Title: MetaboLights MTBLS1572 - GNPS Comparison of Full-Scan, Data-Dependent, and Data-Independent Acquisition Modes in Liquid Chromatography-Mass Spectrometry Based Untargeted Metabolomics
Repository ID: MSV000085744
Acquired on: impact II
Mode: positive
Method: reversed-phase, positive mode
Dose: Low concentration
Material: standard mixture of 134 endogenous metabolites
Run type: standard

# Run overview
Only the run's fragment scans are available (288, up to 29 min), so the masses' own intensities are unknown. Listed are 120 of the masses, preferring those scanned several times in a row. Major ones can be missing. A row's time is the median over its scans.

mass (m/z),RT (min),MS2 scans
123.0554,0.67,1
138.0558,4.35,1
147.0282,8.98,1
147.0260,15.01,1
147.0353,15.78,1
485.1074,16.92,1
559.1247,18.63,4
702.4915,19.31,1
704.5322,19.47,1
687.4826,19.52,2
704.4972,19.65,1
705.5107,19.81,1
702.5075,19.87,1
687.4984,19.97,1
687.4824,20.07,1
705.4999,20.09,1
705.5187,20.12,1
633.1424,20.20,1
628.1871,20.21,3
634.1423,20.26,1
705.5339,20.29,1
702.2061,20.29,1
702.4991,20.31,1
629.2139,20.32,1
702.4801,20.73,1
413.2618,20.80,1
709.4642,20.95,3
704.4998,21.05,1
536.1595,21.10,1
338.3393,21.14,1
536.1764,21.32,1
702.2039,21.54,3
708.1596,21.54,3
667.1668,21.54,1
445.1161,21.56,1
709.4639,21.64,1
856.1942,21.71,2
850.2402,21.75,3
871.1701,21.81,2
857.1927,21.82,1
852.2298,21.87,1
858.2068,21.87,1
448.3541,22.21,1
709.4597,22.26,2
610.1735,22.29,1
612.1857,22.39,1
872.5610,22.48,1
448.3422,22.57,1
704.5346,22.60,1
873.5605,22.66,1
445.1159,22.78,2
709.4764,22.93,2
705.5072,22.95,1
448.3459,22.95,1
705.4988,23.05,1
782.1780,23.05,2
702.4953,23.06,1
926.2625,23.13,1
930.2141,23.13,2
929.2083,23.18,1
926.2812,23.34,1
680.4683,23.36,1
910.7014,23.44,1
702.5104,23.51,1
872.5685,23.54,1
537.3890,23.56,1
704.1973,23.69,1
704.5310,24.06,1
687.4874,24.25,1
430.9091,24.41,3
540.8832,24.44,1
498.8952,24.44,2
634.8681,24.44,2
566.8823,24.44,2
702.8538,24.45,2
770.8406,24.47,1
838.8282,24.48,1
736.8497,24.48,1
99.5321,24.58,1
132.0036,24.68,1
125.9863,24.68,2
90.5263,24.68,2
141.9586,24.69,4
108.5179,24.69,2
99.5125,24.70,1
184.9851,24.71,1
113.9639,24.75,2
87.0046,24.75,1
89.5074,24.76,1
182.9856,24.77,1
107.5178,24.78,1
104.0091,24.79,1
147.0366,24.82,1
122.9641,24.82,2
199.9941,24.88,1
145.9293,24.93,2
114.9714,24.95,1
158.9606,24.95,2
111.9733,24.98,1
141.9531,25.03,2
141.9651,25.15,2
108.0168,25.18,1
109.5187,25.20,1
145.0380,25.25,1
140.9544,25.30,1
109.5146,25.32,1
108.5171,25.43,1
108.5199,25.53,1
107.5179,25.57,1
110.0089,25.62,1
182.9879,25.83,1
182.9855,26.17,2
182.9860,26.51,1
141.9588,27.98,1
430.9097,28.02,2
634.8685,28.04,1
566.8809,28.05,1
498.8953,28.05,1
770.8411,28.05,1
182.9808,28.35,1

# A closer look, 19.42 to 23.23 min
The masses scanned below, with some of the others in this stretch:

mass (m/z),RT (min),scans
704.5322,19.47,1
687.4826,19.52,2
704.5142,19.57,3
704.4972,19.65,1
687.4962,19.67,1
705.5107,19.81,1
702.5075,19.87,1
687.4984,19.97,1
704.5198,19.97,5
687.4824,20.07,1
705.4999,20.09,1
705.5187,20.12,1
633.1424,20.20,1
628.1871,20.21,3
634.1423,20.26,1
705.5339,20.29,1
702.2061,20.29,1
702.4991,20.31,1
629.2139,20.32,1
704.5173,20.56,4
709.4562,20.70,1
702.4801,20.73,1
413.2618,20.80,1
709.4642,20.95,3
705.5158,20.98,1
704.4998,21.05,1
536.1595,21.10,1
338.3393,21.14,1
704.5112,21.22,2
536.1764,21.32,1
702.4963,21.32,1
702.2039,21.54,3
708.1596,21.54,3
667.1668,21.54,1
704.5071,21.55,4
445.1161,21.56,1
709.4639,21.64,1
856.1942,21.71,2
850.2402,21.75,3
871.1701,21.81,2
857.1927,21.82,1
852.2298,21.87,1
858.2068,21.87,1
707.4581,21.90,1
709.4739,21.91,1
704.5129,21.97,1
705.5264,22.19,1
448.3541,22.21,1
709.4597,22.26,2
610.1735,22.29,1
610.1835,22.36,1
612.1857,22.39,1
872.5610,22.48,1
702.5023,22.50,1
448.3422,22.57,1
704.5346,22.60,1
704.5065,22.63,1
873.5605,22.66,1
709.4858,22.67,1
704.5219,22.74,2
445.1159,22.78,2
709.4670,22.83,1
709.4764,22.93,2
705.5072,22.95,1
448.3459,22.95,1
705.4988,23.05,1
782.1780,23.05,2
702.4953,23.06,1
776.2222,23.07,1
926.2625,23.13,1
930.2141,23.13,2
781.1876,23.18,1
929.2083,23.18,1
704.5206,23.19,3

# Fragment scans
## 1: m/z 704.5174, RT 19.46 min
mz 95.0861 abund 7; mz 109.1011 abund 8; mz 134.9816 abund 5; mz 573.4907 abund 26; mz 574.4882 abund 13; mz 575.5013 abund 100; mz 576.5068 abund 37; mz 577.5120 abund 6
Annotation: Best ion formula, uncertain: C38H75NO8P+. A better scan would help confirm this. (p = 0.88).
Peak formulas, by exact mass:
  95.0861 C7H11+
  109.1011 C8H13+
  573.4907 C37H65O4+
Possible structures for C38H71O8P [M+NH4]+ (probability):
  CCCCCC=CCC=CCCCCCCCC(=O)OC(COC(=O)CCCCCCCCCCCCCCC)COP(=O)(O)OC, p=0.23
  CCCCCC=CCC=CCCCCCCCCCC(=O)OC(COC(=O)CCCCCCCCCCCCC)COP(=O)(O)OC, p=0.07
  CCCCCC=CCC=CCCCCCCCCCCCC(=O)OC(COC(=O)CCCCCCCCCCC)COP(=O)(O)OC, p=0.06
  other, p=0.64

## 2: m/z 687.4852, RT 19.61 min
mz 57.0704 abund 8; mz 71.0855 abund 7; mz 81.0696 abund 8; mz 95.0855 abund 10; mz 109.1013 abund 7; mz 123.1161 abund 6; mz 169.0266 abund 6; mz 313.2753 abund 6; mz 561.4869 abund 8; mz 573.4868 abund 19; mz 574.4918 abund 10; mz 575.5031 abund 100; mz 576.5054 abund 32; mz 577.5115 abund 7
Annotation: Tentative formulas, best first: C39H68NaO8+ 0.20. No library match.

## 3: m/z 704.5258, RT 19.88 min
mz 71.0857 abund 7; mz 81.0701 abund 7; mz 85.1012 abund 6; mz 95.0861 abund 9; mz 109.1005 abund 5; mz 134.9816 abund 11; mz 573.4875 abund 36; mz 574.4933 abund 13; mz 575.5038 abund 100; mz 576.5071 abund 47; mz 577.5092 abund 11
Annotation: Best ion formula, uncertain: C38H75NO8P+. (p = 0.89). Class: Glycerophospholipids.
Peak formulas, by exact mass:
  71.0857 C5H11+
  81.0701 C6H9+
  85.1012 C6H13+
  95.0861 C7H11+
  109.1005 C8H13+
  573.4875 C37H65O4+
  575.5038 C37H67O4+
Possible structures for C38H71O8P [M+NH4]+ (probability):
  CCCCCC=CCC=CCCCCCCCC(=O)OC(COC(=O)CCCCCCCCCCCCCCC)COP(=O)(O)OC, p=0.29
  CCCCCC=CCC=CCCCCCCCCCC(=O)OC(COC(=O)CCCCCCCCCCCCC)COP(=O)(O)OC, p=0.09
  CCCCCC=CCC=CCCCCCCCCCCCC(=O)OC(COC(=O)CCCCCCCCCCC)COP(=O)(O)OC, p=0.07
  other, p=0.55

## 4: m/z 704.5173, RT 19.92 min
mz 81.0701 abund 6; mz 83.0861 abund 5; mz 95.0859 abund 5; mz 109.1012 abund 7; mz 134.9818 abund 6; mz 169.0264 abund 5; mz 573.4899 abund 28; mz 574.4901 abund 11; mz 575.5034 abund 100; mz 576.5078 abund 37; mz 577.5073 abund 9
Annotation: Best ion formula, uncertain: C38H75NO8P+. (p = 0.88). Class: Glycerophospholipids. A better scan would help confirm this.
Peak formulas, by exact mass:
  81.0701 C6H9+
  83.0861 C6H11+
  95.0859 C7H11+
  109.1012 C8H13+
  169.0264 C4H10O5P+
  573.4899 C37H65O4+
  575.5034 C37H67O4+
Possible structures for C38H71O8P [M+NH4]+ (probability):
  CCCCCC=CCC=CCCCCCCCC(=O)OC(COC(=O)CCCCCCCCCCCCCCC)COP(=O)(O)OC, p=0.23
  CCCCCC=CCC=CCCCCCCCCCC(=O)OC(COC(=O)CCCCCCCCCCCCC)COP(=O)(O)OC, p=0.07
  CCCCCC=CCC=CCCCCCCCCCCCC(=O)OC(COC(=O)CCCCCCCCCCC)COP(=O)(O)OC, p=0.06
  other, p=0.64

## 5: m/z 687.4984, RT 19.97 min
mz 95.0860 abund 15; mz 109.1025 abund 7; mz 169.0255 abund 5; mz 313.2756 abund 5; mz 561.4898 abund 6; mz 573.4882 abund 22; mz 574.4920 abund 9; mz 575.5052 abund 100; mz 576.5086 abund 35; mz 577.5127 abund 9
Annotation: Tentatively CCCCCC=CCC=CCCCCCCCC(=O)OC(COC(=O)CCCCCCCCCCCCCCC)COP(=O)(O)OC or a related isomer (C38H71O8P, [M+H]+). (p = 0.60).
Peak formulas, by exact mass:
  95.0860 C7H11+
  109.1025 C8H13+
  169.0255 C4H10O5P+
  313.2756 C19H37O3+
  561.4898 C36H65O4+
  573.4882 C37H65O4+
  575.5052 C37H67O4+

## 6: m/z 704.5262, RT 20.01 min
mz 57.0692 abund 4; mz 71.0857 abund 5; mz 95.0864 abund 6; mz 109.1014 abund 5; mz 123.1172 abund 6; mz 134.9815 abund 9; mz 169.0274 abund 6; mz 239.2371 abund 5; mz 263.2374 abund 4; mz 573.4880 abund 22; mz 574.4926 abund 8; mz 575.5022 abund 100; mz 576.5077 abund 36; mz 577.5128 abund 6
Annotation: Best ion formula, uncertain: C38H75NO8P+. A better scan would help confirm this. (p = 0.88).
Peak formulas, by exact mass:
  57.0692 C4H9+
  71.0857 C5H11+
  95.0864 C7H11+
  109.1014 C8H13+
  123.1172 C9H15+
  239.2371 C16H31O+
  573.4880 C37H65O4+
Possible structures for C38H71O8P [M+NH4]+ (probability):
  CCCCCC=CCC=CCCCCCCCC(=O)OC(COC(=O)CCCCCCCCCCCCCCC)COP(=O)(O)OC, p=0.23
  CCCCCC=CCC=CCCCCCCCCCC(=O)OC(COC(=O)CCCCCCCCCCCCC)COP(=O)(O)OC, p=0.07
  CCCCCC=CCC=CCCCCCCCCCCCC(=O)OC(COC(=O)CCCCCCCCCCC)COP(=O)(O)OC, p=0.06
  other, p=0.64

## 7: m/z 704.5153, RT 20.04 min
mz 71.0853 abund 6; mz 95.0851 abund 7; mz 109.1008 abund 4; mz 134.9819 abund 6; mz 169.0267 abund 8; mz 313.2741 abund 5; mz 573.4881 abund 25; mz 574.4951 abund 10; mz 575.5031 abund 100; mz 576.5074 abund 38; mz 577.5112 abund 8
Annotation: Tentative formulas, best first: C41H70NO8+ 0.12. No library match.

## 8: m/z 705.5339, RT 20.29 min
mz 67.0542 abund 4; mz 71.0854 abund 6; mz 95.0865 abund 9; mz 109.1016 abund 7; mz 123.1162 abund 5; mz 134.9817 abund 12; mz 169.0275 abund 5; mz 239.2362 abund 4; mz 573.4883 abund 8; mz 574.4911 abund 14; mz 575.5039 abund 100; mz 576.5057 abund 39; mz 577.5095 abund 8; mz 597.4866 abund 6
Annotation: Tentative formulas, best first: C42H73O8+ 0.52. The first would be C42H72O8 as [M+H]+. Under C42H73O8+: fragment formulas: 597.4866 C39H65O4+, 575.5039 C37H67O4+, 573.4883 C37H65O4+, 239.2362 C16H31O+, 123.1162 C9H15+, 109.1016 C8H13+, 95.0865 C7H11+, 71.0854 C5H11+, 67.0542 C5H7+. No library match.

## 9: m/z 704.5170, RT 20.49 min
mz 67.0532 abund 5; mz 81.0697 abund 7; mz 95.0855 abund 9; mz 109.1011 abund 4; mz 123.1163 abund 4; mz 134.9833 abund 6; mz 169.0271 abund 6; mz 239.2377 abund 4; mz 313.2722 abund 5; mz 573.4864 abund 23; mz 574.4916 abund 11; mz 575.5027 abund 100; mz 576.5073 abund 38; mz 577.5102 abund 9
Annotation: Best ion formula, uncertain: C38H75NO8P+. A better scan would help confirm this. (p = 0.84).
Peak formulas, by exact mass:
  67.0532 C5H7+
  81.0697 C6H9+
  95.0855 C7H11+
  134.9833 C3H4O4P+
  313.2722 C19H37O3+
Possible structures for C38H71O8P [M+NH4]+ (probability):
  CCCCCC=CCC=CCCCCCCCC(=O)OC(COC(=O)CCCCCCCCCCCCCCC)COP(=O)(O)OC, p=0.21
  CCCCCC=CCC=CCCCCCCCCCC(=O)OC(COC(=O)CCCCCCCCCCCCC)COP(=O)(O)OC, p=0.06
  CCCCCC=CCC=CCCCCCCCCCCCC(=O)OC(COC(=O)CCCCCCCCCCC)COP(=O)(O)OC, p=0.05
  other, p=0.68

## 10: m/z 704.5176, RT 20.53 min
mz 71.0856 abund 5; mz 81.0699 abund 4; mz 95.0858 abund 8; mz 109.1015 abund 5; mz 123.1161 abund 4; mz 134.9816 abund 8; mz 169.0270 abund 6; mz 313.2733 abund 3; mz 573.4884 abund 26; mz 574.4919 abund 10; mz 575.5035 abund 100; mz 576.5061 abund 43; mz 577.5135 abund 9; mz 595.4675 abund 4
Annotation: Best ion formula, uncertain: C38H75NO8P+. A better scan would help confirm this. (p = 0.85).
Peak formulas, by exact mass:
  71.0856 C5H11+
  81.0699 C6H9+
  95.0858 C7H11+
  109.1015 C8H13+
  573.4884 C37H65O4+
  575.5035 C37H67O4+

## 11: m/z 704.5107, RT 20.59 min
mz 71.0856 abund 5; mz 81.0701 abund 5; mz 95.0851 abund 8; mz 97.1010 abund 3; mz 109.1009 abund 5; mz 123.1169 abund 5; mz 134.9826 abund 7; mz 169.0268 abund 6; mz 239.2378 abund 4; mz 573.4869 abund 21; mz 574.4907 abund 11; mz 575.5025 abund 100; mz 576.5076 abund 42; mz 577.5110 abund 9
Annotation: Tentative formulas, best first: C41H70NO8+ 0.19; C39H71NNaO8+ 0.12. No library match.

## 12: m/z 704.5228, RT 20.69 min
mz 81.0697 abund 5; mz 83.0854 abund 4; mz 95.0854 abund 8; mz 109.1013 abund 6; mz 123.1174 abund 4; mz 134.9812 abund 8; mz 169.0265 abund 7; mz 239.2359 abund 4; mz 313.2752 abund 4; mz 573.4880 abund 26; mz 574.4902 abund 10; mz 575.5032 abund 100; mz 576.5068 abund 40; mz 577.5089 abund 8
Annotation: Best ion formula, uncertain: C38H75NO8P+. (p = 0.89).
Peak formulas, by exact mass:
  81.0697 C6H9+
  95.0854 C7H11+
  109.1013 C8H13+
  123.1174 C9H15+
  169.0265 C4H10O5P+
  239.2359 C16H31O+
  313.2752 C19H37O3+
  573.4880 C37H65O4+
  575.5032 C37H67O4+
Possible structures for C38H71O8P [M+NH4]+ (probability):
  CCCCCC=CCC=CCCCCCCCC(=O)OC(COC(=O)CCCCCCCCCCCCCCC)COP(=O)(O)OC, p=0.29
  CCCCCC=CCC=CCCCCCCCCCC(=O)OC(COC(=O)CCCCCCCCCCCCC)COP(=O)(O)OC, p=0.09
  CCCCCC=CCC=CCCCCCCCCCCCC(=O)OC(COC(=O)CCCCCCCCCCC)COP(=O)(O)OC, p=0.07
  other, p=0.55

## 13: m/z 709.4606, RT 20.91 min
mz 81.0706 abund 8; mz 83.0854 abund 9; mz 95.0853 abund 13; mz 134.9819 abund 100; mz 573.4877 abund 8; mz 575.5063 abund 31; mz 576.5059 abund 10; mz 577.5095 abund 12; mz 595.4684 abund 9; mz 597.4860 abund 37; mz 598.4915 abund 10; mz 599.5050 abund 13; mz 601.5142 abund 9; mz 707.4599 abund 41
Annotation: Formula: undetermined. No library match.

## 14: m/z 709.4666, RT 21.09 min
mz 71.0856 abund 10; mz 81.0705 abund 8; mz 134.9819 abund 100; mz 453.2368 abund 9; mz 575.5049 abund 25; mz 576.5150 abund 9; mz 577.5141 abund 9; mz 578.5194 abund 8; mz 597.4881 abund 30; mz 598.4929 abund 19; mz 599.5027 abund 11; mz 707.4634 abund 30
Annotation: Formula: undetermined. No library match.

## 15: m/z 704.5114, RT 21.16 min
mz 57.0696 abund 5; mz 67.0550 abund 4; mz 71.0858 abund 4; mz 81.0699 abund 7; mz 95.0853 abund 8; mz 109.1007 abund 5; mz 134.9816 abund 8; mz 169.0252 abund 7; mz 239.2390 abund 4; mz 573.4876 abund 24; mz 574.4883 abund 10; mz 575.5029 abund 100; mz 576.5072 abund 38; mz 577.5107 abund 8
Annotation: Tentative formulas, best first: C41H70NO8+ 0.29. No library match.

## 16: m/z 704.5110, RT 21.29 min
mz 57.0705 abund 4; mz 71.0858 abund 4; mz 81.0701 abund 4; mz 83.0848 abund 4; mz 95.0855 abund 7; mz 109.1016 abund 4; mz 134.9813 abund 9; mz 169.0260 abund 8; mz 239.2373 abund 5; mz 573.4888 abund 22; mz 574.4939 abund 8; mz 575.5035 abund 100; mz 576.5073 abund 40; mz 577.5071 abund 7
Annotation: Tentative formulas, best first: C41H70NO8+ 0.30; C39H71NNaO8+ 0.10. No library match.

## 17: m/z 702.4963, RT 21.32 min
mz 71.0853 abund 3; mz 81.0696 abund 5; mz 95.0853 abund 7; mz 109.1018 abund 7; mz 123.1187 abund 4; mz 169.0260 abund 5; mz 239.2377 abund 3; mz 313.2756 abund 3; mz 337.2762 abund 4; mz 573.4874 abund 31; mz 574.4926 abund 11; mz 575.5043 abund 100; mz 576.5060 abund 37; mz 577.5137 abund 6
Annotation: Tentative formulas, best first: C41H68NO8+ 0.35; C39H69NNaO8+ 0.12. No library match.

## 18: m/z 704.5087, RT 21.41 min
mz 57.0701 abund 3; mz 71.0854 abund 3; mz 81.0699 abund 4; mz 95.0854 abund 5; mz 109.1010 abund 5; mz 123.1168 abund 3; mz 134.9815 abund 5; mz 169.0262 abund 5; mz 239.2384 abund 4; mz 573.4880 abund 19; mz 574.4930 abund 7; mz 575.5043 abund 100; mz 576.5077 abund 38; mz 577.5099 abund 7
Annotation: Tentative formulas, best first: C39H71NNaO8+ 0.11; C41H70NO8+ 0.10. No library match.

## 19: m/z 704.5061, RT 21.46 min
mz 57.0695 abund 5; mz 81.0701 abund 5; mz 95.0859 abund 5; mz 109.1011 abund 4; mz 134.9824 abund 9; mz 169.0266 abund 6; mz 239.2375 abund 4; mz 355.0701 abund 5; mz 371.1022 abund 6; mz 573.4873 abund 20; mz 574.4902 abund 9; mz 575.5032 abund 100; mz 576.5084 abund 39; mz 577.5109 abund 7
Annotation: Tentative formulas, best first: C41H71NO6P+ 0.13. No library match.

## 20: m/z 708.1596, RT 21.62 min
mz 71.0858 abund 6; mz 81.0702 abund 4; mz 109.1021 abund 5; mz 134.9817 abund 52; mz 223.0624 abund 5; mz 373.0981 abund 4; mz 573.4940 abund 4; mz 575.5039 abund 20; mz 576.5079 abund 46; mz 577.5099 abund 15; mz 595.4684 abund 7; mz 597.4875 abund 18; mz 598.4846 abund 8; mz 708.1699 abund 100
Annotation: Formula: undetermined. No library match.

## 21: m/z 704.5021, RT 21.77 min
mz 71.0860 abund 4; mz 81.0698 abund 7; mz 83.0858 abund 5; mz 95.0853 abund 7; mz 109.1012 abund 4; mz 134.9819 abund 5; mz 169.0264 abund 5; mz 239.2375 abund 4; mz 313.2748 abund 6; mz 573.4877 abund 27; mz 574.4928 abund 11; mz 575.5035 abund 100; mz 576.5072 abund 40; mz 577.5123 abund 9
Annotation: Tentative formulas, best first: C41H71NO6P+ 0.09. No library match.

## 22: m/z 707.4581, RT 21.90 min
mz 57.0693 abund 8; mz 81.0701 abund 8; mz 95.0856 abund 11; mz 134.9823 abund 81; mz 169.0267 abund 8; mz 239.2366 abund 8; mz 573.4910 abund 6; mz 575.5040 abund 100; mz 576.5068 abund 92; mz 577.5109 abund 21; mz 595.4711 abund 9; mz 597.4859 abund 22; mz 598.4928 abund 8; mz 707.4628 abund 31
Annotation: Formula: undetermined. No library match.

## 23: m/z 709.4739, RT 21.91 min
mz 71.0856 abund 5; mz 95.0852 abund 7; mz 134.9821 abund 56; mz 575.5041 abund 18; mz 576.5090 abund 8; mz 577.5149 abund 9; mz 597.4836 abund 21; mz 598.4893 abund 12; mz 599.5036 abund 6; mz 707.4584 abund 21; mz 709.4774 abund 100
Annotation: Tentative formulas, best first: C38H71NaO8P+ 0.34. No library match.

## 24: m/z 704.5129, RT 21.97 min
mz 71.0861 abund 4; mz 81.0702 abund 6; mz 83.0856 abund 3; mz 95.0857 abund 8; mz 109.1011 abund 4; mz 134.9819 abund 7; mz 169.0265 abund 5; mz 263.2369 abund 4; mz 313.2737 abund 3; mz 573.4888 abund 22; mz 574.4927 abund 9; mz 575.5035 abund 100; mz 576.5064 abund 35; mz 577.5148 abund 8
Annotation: Tentative formulas, best first: C41H70NO8+ 0.32. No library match.

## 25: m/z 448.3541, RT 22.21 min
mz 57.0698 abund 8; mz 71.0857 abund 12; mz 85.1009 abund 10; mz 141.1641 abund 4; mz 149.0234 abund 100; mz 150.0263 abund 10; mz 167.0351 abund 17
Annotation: Formula: undetermined. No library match.

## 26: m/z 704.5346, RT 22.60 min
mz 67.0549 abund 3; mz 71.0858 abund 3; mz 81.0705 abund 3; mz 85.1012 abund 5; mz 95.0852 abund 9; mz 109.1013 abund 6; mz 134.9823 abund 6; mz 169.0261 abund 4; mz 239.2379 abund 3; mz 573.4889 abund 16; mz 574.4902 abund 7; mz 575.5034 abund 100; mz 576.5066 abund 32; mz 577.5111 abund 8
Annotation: Best ion formula, uncertain: C38H75NO8P+. (p = 0.89).
Peak formulas, by exact mass:
  85.1012 C6H13+
  95.0852 C7H11+
  109.1013 C8H13+
  573.4889 C37H65O4+
  575.5034 C37H67O4+

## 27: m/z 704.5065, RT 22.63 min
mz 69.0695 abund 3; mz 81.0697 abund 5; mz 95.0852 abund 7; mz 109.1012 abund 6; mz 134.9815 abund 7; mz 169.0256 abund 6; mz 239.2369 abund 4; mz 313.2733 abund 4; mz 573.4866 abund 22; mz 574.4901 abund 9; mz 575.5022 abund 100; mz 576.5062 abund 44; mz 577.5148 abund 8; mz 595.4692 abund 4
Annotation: Tentative formulas, best first: C41H71NO6P+ 0.13. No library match.

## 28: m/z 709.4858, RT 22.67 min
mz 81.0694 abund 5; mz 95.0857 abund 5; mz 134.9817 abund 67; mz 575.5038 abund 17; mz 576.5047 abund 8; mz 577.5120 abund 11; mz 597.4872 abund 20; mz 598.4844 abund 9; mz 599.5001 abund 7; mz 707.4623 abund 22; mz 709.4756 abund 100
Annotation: CCCCCC=CCC=CCCCCCCCC(=O)OC(COC(=O)CCCCCCCCCCCCCCC)COP(=O)(O)OC or a close isomer (C38H71O8P, [M+Na]+). (p = 0.92).
Peak formulas, by exact mass:
  95.0857 C7H11+
  134.9817 CH5NaO4P+
  709.4756 C38H71NaO8P+ precursor
Possible structures for C38H71O8P [M+Na]+ (probability):
  CCCCCC=CCC=CCCCCCCCCCC(=O)OC(COC(=O)CCCCCCCCCCCCC)COP(=O)(O)OC, p=0.08
  CCCCCC=CCC=CCCCCCCCC(=O)OC(COC(=O)CCCCCCCCCCCCCCC)COP(=O)(O)OC, p=0.08
  CCCCC=CCC=CCCCCCCCC(=O)OC(COC(=O)CCCCCCCCCCCCCCCC)COP(=O)(O)OC, p=0.07
  CCCCCCC=CCC=CCCCCCCCC(=O)OC(COC(=O)CCCCCCCCCCCCCC)COP(=O)(O)OC, p=0.05
  CCCC=CCC=CCCCCCCCC(=O)OC(COC(=O)CCCCCCCCCCCCCCCCC)COP(=O)(O)OC, p=0.04
  other, p=0.68

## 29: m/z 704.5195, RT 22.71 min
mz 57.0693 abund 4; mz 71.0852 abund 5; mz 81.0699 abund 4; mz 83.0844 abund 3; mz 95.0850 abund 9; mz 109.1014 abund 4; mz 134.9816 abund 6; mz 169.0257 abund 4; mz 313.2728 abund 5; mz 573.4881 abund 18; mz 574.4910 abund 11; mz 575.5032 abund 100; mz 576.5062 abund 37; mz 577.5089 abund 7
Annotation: Best ion formula, uncertain: C38H75NO8P+. (p = 0.83). Class: Glycerophospholipids. A better scan would help confirm this.
Peak formulas, by exact mass:
  71.0852 C5H11+
  81.0699 C6H9+
  95.0850 C7H11+
  109.1014 C8H13+
  169.0257 C4H10O5P+
  313.2728 C19H37O3+
  573.4881 C37H65O4+
  574.4910 C33H69NO4P+
  575.5032 C37H67O4+
Possible structures for C38H71O8P [M+NH4]+ (probability):
  CCCCCC=CCC=CCCCCCCCC(=O)OC(COC(=O)CCCCCCCCCCCCCCC)COP(=O)(O)OC, p=0.21
  CCCCCC=CCC=CCCCCCCCCCC(=O)OC(COC(=O)CCCCCCCCCCCCC)COP(=O)(O)OC, p=0.06
  CCCCCC=CCC=CCCCCCCCCCCCC(=O)OC(COC(=O)CCCCCCCCCCC)COP(=O)(O)OC, p=0.05
  other, p=0.68

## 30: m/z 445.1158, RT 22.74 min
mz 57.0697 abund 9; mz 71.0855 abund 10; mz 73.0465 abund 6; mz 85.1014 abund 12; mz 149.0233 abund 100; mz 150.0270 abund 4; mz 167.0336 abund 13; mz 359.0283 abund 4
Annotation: Likely metal adduct ion. (p = 0.52)

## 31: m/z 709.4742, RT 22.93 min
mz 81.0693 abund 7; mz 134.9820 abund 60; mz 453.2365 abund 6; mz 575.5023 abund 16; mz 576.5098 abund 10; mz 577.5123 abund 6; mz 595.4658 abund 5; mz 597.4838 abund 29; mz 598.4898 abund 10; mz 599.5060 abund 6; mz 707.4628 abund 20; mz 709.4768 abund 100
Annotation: Ion C38H71NaO8P+, likely [M+Na]+ of C38H71O8P; structure open. A better scan would help confirm this. (p = 0.85).
Peak formulas, by exact mass:
  134.9820 CH5NaO4P+
  453.2365 C22H39NaO6P+
  599.5060 C37H68NaO4+
  709.4768 C38H71NaO8P+ precursor
Possible structures for C38H71O8P [M+Na]+ (probability):
  CCCCCC=CCC=CCCCCCCCCCC(=O)OC(COC(=O)CCCCCCCCCCCCC)COP(=O)(O)OC, p=0.07
  CCCCCC=CCC=CCCCCCCCC(=O)OC(COC(=O)CCCCCCCCCCCCCCC)COP(=O)(O)OC, p=0.06
  CCCCC=CCC=CCCCCCCCC(=O)OC(COC(=O)CCCCCCCCCCCCCCCC)COP(=O)(O)OC, p=0.06
  CCCCCCC=CCC=CCCCCCCCC(=O)OC(COC(=O)CCCCCCCCCCCCCC)COP(=O)(O)OC, p=0.04
  CCCC=CCC=CCCCCCCCC(=O)OC(COC(=O)CCCCCCCCCCCCCCCCC)COP(=O)(O)OC, p=0.03
  other, p=0.74

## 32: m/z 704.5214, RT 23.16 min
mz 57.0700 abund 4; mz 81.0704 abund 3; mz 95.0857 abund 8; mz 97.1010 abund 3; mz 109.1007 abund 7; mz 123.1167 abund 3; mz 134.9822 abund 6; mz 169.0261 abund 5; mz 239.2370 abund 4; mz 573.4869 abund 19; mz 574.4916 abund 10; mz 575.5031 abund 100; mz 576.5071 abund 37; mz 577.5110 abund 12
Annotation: Tentative formulas, best first: C38H75NO8P+ 0.21. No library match.

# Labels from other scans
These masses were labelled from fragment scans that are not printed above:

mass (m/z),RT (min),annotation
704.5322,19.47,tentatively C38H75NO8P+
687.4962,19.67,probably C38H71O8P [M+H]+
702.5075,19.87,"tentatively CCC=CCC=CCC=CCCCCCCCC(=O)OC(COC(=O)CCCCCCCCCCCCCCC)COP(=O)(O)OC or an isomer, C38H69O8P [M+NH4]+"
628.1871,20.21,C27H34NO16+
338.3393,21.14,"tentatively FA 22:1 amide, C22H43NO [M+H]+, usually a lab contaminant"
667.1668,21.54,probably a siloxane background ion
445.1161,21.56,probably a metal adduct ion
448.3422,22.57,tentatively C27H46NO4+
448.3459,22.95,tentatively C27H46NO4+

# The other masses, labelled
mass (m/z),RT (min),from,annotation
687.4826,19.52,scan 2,unassigned
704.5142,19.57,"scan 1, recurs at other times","tentatively C38H75NO8P+ (perhaps background, or a peak's tail)"
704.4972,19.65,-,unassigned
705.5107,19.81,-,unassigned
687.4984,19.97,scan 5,"tentatively CCCCCC=CCC=CCCCCCCCC(=O)OC(COC(=O)CCCCCCCCCCCCCCC)COP(=O)(O)OC or an isomer, C38H71O8P [M+H]+"
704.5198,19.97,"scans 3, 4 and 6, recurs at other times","tentatively C38H75NO8P+ (perhaps background, or a peak's tail)"
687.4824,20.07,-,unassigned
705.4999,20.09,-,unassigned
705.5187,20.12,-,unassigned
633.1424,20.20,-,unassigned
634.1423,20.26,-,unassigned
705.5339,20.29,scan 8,unassigned
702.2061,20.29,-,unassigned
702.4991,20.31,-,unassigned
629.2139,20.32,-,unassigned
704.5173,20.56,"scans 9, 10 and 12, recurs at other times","tentatively C38H75NO8P+ (perhaps background, or a peak's tail)"
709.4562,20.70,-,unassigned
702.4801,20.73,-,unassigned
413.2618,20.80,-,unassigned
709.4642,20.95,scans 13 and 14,unassigned
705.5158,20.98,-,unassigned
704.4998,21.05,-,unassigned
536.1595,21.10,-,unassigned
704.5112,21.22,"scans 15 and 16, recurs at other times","unassigned (perhaps background, or a peak's tail)"
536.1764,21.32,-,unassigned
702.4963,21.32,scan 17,unassigned
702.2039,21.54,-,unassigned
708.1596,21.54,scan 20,unassigned
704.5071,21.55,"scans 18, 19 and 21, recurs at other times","unassigned (perhaps background, or a peak's tail)"
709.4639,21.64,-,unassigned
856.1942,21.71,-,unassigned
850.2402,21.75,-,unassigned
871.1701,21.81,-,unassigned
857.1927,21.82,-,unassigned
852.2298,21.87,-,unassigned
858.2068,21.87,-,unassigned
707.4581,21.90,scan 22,unassigned
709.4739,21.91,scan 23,unassigned
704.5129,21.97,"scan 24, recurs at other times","unassigned (perhaps background, or a peak's tail)"
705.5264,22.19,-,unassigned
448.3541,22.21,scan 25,unassigned
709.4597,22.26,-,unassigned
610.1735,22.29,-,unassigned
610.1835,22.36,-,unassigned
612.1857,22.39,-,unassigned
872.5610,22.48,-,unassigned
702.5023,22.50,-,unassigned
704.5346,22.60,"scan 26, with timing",probably [M+NH4]+ of the molecule that gives 709.4858 (C38H71O8P)
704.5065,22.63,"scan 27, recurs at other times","unassigned (perhaps background, or a peak's tail)"
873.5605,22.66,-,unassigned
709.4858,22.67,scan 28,"CCCCCC=CCC=CCCCCCCCC(=O)OC(COC(=O)CCCCCCCCCCCCCCC)COP(=O)(O)OC or an isomer, C38H71O8P [M+Na]+"
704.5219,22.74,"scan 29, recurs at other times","tentatively C38H75NO8P+ (perhaps background, or a peak's tail)"
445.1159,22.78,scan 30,probably a metal adduct ion
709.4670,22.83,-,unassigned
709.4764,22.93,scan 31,probably C38H71O8P [M+Na]+
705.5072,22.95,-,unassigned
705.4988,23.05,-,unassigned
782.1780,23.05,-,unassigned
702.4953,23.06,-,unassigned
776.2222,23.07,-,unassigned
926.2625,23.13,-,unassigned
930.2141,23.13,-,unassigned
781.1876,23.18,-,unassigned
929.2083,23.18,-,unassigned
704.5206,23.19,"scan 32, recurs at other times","unassigned (perhaps background, or a peak's tail)"

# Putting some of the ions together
- At 22.67 min, 2 masses probably come from one molecule, CCCCCC=CCC=CCCCCCCCC(=O)OC(COC(=O)CCCCCCCCCCCCCCC)COP(=O)(O)OC or an isomer (C38H71O8P): 709.4858 [M+Na]+ and 704.5346 [M+NH4]+.